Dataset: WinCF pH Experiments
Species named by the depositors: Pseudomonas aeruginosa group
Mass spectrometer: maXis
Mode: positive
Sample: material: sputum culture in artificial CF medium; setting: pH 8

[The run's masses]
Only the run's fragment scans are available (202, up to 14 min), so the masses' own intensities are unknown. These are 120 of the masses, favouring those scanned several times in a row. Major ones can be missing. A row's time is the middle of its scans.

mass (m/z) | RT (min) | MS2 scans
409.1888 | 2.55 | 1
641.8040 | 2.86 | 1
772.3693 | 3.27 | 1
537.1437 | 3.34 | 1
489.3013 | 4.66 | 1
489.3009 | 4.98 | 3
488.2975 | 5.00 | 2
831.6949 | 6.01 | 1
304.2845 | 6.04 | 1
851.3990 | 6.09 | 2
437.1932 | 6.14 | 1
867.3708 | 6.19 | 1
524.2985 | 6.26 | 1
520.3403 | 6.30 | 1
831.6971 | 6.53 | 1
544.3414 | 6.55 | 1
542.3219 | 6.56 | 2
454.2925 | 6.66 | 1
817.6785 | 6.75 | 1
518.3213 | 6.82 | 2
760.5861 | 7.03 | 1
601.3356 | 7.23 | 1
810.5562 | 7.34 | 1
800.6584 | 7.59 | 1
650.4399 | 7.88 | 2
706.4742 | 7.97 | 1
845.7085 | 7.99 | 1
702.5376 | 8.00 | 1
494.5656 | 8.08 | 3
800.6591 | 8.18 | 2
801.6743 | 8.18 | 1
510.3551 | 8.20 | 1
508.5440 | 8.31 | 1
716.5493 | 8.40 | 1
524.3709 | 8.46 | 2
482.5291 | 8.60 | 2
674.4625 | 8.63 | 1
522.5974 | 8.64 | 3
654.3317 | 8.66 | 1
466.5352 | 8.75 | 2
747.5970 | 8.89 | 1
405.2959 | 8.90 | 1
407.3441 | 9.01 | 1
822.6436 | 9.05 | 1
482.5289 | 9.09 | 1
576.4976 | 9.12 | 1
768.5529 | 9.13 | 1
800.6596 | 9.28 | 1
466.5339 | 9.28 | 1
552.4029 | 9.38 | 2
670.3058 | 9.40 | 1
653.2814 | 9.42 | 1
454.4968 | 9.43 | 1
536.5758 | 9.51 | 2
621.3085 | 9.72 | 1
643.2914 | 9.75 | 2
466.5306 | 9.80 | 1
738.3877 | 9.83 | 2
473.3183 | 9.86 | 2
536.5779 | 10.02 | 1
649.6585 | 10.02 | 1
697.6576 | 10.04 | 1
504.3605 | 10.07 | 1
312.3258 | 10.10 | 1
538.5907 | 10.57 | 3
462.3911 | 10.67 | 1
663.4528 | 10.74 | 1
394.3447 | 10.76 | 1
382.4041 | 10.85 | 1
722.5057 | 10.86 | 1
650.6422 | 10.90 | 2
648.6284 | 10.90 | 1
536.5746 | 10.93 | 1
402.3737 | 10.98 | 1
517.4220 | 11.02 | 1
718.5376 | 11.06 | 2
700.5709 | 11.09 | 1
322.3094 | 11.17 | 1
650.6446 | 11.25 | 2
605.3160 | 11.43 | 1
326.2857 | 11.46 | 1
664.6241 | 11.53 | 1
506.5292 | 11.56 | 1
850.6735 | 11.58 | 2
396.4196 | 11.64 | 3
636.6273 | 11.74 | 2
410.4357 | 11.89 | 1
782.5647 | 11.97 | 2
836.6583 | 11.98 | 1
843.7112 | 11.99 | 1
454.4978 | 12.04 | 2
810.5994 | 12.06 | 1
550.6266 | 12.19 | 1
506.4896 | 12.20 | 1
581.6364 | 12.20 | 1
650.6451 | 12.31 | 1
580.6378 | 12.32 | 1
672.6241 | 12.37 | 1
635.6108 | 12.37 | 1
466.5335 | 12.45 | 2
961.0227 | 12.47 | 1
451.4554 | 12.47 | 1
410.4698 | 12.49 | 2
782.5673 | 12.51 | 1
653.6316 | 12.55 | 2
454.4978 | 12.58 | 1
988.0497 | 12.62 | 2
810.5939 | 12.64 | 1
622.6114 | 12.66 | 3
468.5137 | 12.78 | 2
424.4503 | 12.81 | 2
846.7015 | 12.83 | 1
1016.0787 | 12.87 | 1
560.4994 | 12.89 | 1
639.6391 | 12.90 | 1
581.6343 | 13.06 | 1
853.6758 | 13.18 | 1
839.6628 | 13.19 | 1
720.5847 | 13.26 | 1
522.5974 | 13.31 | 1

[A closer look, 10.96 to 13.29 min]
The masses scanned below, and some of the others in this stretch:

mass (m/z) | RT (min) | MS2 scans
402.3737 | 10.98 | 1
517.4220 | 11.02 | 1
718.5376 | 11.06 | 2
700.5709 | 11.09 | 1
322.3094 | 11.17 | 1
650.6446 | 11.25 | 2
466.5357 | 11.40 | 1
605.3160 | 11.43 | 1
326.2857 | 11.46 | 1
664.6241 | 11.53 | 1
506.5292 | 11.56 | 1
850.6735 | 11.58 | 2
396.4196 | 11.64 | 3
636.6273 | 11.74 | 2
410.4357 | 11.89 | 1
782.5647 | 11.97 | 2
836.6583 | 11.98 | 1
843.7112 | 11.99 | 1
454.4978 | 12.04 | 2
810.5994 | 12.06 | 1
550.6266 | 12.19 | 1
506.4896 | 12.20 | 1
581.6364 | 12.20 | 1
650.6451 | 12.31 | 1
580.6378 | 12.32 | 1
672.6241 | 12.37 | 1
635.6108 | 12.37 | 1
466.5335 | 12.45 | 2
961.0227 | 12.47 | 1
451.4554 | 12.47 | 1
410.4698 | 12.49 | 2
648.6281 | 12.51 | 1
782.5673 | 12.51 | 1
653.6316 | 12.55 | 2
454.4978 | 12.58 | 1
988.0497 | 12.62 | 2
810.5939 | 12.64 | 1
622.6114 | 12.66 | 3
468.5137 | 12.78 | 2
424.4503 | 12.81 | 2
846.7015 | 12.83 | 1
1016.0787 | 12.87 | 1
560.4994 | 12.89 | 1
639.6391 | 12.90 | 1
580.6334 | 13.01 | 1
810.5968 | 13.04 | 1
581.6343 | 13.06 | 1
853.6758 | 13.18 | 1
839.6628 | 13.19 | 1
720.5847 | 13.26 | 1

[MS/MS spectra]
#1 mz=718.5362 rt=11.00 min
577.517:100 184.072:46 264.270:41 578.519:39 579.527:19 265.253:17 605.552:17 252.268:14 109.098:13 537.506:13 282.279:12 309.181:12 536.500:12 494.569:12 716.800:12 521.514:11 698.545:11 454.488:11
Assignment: Composition C39H77NO8P+; not identified further. Estimated probability 0.97. Class: Glycerophospholipids.
Assigned peaks: 252.268 C17H34N+ | 265.253 C18H33O+ | 282.279 C18H36NO+ | 309.181 C14H30O5P+ | 536.500 C34H66NO3+ | 577.517 C37H69O4+

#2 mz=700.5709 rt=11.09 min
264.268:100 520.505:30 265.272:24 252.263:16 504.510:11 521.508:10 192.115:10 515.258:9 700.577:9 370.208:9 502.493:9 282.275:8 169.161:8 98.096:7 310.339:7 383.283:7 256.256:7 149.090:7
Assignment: [M+H]+ of HexCer 18:1;O2/16:0, C40H77NO8 (rule-based lipid annotation). Double-bond positions are not determined.
Assigned peaks: 98.096 C6H12N+ | 264.268 C18H34N+ | 504.510 C34H66NO+ | 700.577 precursor

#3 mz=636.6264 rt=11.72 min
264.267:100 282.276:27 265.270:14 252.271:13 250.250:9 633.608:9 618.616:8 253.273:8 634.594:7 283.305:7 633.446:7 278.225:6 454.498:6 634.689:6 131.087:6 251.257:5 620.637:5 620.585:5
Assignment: The fragments point to ceramide: Cer 18:1;O2/23:0, C41H81NO3, [M+H]+. Double-bond positions are not determined.
Assigned peaks: 264.267 C18H34N+ | 454.498 C30H64NO+ | 618.616 C41H80NO2+ (loss of H2O)

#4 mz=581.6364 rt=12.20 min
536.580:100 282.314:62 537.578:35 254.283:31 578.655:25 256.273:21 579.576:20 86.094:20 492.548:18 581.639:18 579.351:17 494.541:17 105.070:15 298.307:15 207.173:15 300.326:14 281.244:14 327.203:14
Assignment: Losses from the precursor: C2H7N to 536.580. By mass alone: 105.070 C8H9+.

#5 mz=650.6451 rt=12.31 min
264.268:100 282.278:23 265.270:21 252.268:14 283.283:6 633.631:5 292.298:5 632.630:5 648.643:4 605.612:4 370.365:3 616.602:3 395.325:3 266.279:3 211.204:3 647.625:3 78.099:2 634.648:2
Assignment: Fragments are those of a ceramide. Mass fits Cer 18:1;O2/24:0, C42H83NO3, as [M+H]+.
Assigned peaks: 252.268 C17H34N+ | 264.268 C18H34N+ | 282.278 C18H36NO+ | 292.298 C20H38N+ | 632.630 C42H82NO2+ (loss of H2O)

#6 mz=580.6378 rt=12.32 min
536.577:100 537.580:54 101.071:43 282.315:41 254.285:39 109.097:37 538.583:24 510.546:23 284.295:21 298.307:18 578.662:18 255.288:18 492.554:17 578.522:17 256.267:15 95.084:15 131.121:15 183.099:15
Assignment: Best ion formula, uncertain: C39H82NO+.

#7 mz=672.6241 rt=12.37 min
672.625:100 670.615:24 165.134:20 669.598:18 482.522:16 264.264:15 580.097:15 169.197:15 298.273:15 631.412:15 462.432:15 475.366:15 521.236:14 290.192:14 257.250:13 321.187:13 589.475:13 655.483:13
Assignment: Appears at about the same time as scan 5, and together they fit one molecule, C42H83NO3, as [M+H]+ there and [M+Na]+ here. That would make the ion C42H83NNaO3+.

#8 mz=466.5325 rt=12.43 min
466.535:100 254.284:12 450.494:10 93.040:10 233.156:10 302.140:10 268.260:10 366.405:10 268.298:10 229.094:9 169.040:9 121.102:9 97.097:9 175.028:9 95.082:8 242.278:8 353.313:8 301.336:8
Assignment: Best ion formula, uncertain: C32H68N+. A better scan would help confirm this.

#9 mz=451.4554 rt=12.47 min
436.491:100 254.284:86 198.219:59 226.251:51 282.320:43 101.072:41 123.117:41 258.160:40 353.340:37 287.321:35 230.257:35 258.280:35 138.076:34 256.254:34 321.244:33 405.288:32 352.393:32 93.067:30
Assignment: By mass alone: 123.117 C9H15+.

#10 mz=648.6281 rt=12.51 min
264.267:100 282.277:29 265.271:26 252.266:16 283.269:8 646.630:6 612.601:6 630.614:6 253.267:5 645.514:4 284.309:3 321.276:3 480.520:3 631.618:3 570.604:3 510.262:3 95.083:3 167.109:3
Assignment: Level 3: Cer 18:1;O2/24:1 | C42H81NO3 | [M+H]+.
Assigned peaks: 264.267 C18H34N+ | 630.614 C42H80NO2+ (loss of H2O)

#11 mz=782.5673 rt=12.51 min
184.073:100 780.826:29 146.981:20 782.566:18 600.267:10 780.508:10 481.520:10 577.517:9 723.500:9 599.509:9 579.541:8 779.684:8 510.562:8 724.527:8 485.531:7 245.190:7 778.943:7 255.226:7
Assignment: Likely the lipid PC 36:4 (C44H80NO8P, [M+H]+). Estimated probability 0.74.
Assigned peaks: 245.190 C17H25O+ | 510.562 C34H72NO+ | 577.517 C37H69O4+ | 724.527 C41H75NO7P+ (loss of C3H6O) | 782.566 precursor

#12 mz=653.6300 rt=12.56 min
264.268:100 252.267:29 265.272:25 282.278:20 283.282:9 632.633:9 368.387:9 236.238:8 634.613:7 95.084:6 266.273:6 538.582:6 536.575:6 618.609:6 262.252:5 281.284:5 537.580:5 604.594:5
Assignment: A weak lead: Cer 41:1;O3, C41H81NO4, [M+H]+. The selected precursor is its M+1 isotope peak. Estimated probability 0.51.

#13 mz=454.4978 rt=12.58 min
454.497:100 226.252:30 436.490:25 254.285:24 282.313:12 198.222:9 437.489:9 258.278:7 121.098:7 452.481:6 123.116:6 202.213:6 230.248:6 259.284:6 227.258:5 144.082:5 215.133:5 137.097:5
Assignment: Best ion formula, uncertain: C30H64NO+.

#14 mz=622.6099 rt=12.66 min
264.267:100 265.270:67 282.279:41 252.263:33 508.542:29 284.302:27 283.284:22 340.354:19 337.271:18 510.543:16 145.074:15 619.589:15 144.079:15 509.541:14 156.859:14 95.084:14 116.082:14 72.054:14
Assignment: Cer 18:1;O2/22:0, C40H79NO3, [M+H]+; ceramide by its class-specific fragments.
Assigned peaks: 264.267 C18H34N+ | 282.279 C18H36NO+ | 508.542 C34H70NO+

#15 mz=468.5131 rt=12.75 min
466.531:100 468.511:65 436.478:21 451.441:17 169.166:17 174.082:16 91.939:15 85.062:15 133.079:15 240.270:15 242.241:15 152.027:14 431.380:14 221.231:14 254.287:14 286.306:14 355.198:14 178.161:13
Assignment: Best ion formula, uncertain: C31H66NO+. A better scan would help confirm this. Some main peaks are unassigned, so the spectrum may be mixed.

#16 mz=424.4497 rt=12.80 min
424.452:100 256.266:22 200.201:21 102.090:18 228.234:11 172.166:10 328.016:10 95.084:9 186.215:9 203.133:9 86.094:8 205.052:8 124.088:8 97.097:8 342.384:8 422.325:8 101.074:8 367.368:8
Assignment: Best ion formula, uncertain: C28H58NO+. A better scan would help confirm this.

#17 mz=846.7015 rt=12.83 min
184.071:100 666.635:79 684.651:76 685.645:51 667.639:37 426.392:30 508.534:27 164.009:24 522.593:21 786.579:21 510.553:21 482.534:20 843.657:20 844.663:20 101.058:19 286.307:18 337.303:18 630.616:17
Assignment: Losses from the precursor: C6H10O5 to 684.651, C6H12O6 to 666.635, C12H20O10 to 522.593.

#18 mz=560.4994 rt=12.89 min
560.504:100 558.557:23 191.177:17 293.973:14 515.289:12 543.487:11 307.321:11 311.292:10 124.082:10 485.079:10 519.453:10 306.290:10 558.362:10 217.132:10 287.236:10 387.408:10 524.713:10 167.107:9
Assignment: Best ion formula, uncertain: C34H67NNaO3+. Another ion of the same compound would help confirm this.

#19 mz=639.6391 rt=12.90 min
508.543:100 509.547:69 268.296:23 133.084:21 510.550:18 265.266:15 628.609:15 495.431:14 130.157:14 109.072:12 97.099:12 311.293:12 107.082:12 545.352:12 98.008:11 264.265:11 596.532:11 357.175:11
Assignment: A weak lead: Cer 40:1;O2, C40H79NO3, [M+NH4]+. Some main peaks are unassigned, so the spectrum may be mixed.

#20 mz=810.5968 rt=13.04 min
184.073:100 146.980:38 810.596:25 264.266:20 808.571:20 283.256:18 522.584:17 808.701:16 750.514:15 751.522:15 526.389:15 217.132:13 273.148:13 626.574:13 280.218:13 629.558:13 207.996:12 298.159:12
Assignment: A weak lead: PC 38:4, C46H84NO8P, [M+H]+. Estimated probability 0.57.
Assigned peaks: 273.148 C17H21O3+ | 298.159 C22H20N+ | 526.389 C26H57NO7P+ | 750.514 C43H75O8P+• | 751.522 C43H76O8P+ (loss of C3H9N) | 810.596 precursor

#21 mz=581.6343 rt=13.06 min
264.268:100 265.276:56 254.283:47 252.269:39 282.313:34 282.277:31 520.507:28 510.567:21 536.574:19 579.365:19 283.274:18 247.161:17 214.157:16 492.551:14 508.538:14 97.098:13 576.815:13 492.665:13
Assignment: Losses from the precursor: C2H7N to 536.574. Ranked ion formulas (unconfirmed): C38H81N2O+ 0.14.

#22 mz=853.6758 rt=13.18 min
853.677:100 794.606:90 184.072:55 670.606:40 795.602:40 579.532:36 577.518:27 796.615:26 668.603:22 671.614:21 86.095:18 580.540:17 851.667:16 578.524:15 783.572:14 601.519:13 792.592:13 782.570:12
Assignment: A weak lead: SM 42:1;O3, C47H95N2O7P, [M+Na]+. Estimated probability 0.55.
Assigned peaks: 86.095 C5H12N+ | 578.524 C33H73NO4P+ | 668.603 C39H84NNaO3P+ | 794.606 C44H86NNaO7P+ (loss of C3H9N) | 795.602 C43H85N2NaO7P+ (loss of C4H10) | 796.615 C44H88NNaO7P+ (loss of C3H7N) | 853.677 precursor

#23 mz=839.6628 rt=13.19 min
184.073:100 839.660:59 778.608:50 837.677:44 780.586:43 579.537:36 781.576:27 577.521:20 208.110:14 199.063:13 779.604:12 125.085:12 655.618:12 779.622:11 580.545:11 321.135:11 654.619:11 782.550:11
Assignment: A weak lead: PC O-40:5, C48H88NO7P, [M+NH4]+. Estimated probability 0.58.
Assigned peaks: 208.110 C8H19NO3P+ | 580.545 C40H70NO+ | 654.619 C44H80NO2+ | 778.608 C46H85NO6P+ (loss of C2H7NO) | 779.604 C45H84N2O6P+ (loss of C3H8O) | 779.622 C46H86NO6P+• | 780.586 C45H83NO7P+ (loss of C3H9N) | 839.660 precursor

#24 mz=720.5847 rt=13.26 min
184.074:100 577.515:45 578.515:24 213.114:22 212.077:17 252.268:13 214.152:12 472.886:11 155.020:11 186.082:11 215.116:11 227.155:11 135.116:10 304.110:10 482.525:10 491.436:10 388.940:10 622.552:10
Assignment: A weak lead: PC O-32:0, C40H82NO7P, [M+H]+. A better scan would help confirm this. Estimated probability 0.59.
Assigned peaks: 135.116 C10H15+ | 252.268 C17H34N+ | 577.515 C37H69O4+ | 622.552 C35H77NO5P+ (loss of C5H6O2)

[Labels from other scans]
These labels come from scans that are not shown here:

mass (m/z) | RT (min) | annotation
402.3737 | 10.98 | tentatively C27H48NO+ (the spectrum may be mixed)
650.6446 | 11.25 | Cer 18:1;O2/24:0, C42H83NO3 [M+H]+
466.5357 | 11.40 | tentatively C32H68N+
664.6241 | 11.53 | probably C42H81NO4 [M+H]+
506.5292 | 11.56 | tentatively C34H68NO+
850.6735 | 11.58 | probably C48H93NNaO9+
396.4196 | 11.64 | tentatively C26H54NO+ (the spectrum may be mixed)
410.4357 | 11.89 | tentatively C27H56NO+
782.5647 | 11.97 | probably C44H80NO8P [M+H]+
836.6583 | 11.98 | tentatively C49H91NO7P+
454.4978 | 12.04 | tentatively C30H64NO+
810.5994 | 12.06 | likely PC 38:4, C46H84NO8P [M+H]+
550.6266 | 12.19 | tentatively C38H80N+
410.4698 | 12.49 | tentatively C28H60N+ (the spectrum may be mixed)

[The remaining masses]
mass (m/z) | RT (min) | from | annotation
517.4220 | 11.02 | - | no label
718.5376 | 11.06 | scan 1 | C39H77NO8P+
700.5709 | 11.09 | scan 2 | HexCer 18:1;O2/16:0, C40H77NO8 [M+H]+
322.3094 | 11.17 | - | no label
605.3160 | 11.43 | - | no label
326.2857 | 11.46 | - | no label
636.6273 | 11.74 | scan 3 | Cer 18:1;O2/23:0, C41H81NO3 [M+H]+
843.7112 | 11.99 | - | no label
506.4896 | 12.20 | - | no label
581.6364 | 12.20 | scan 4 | no label
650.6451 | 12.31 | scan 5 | Cer 18:1;O2/24:0, C42H83NO3 [M+H]+
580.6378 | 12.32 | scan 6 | tentatively C39H82NO+
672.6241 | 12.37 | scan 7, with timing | probably [M+Na]+ of the molecule that gives 650.6451 (Cer 18:1;O2/24:0)
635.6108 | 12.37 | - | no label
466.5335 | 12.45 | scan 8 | tentatively C32H68N+
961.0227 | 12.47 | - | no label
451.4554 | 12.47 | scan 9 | no label
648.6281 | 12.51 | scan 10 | Cer 18:1;O2/24:1, C42H81NO3 [M+H]+
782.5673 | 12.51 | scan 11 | likely PC 36:4, C44H80NO8P [M+H]+
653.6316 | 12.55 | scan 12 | perhaps an isotope peak of C41H82NO4+
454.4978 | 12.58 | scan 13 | tentatively C30H64NO+
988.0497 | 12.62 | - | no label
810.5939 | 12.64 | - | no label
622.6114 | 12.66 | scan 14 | Cer 18:1;O2/22:0, C40H79NO3 [M+H]+
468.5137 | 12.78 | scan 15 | tentatively C31H66NO+ (the spectrum may be mixed)
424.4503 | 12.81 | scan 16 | tentatively C28H58NO+
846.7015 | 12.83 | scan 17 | no label
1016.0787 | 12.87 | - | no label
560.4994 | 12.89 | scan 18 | tentatively C34H67NNaO3+
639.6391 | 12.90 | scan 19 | tentatively Cer 40:1;O2, C40H79NO3 [M+NH4]+ (the spectrum may be mixed)
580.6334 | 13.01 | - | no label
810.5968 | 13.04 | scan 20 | tentatively PC 38:4, C46H84NO8P [M+H]+
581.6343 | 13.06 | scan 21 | no label
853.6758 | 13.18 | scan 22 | tentatively SM 42:1;O3, C47H95N2O7P [M+Na]+
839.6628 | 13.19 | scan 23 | tentatively PC O-40:5, C48H88NO7P [M+NH4]+
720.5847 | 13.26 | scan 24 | tentatively PC O-32:0, C40H82NO7P [M+H]+

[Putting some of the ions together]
- At 12.31 min, 2 masses probably come from one molecule, Cer 18:1;O2/24:0 (C42H83NO3): 650.6451 [M+H]+ and 672.6241 [M+Na]+.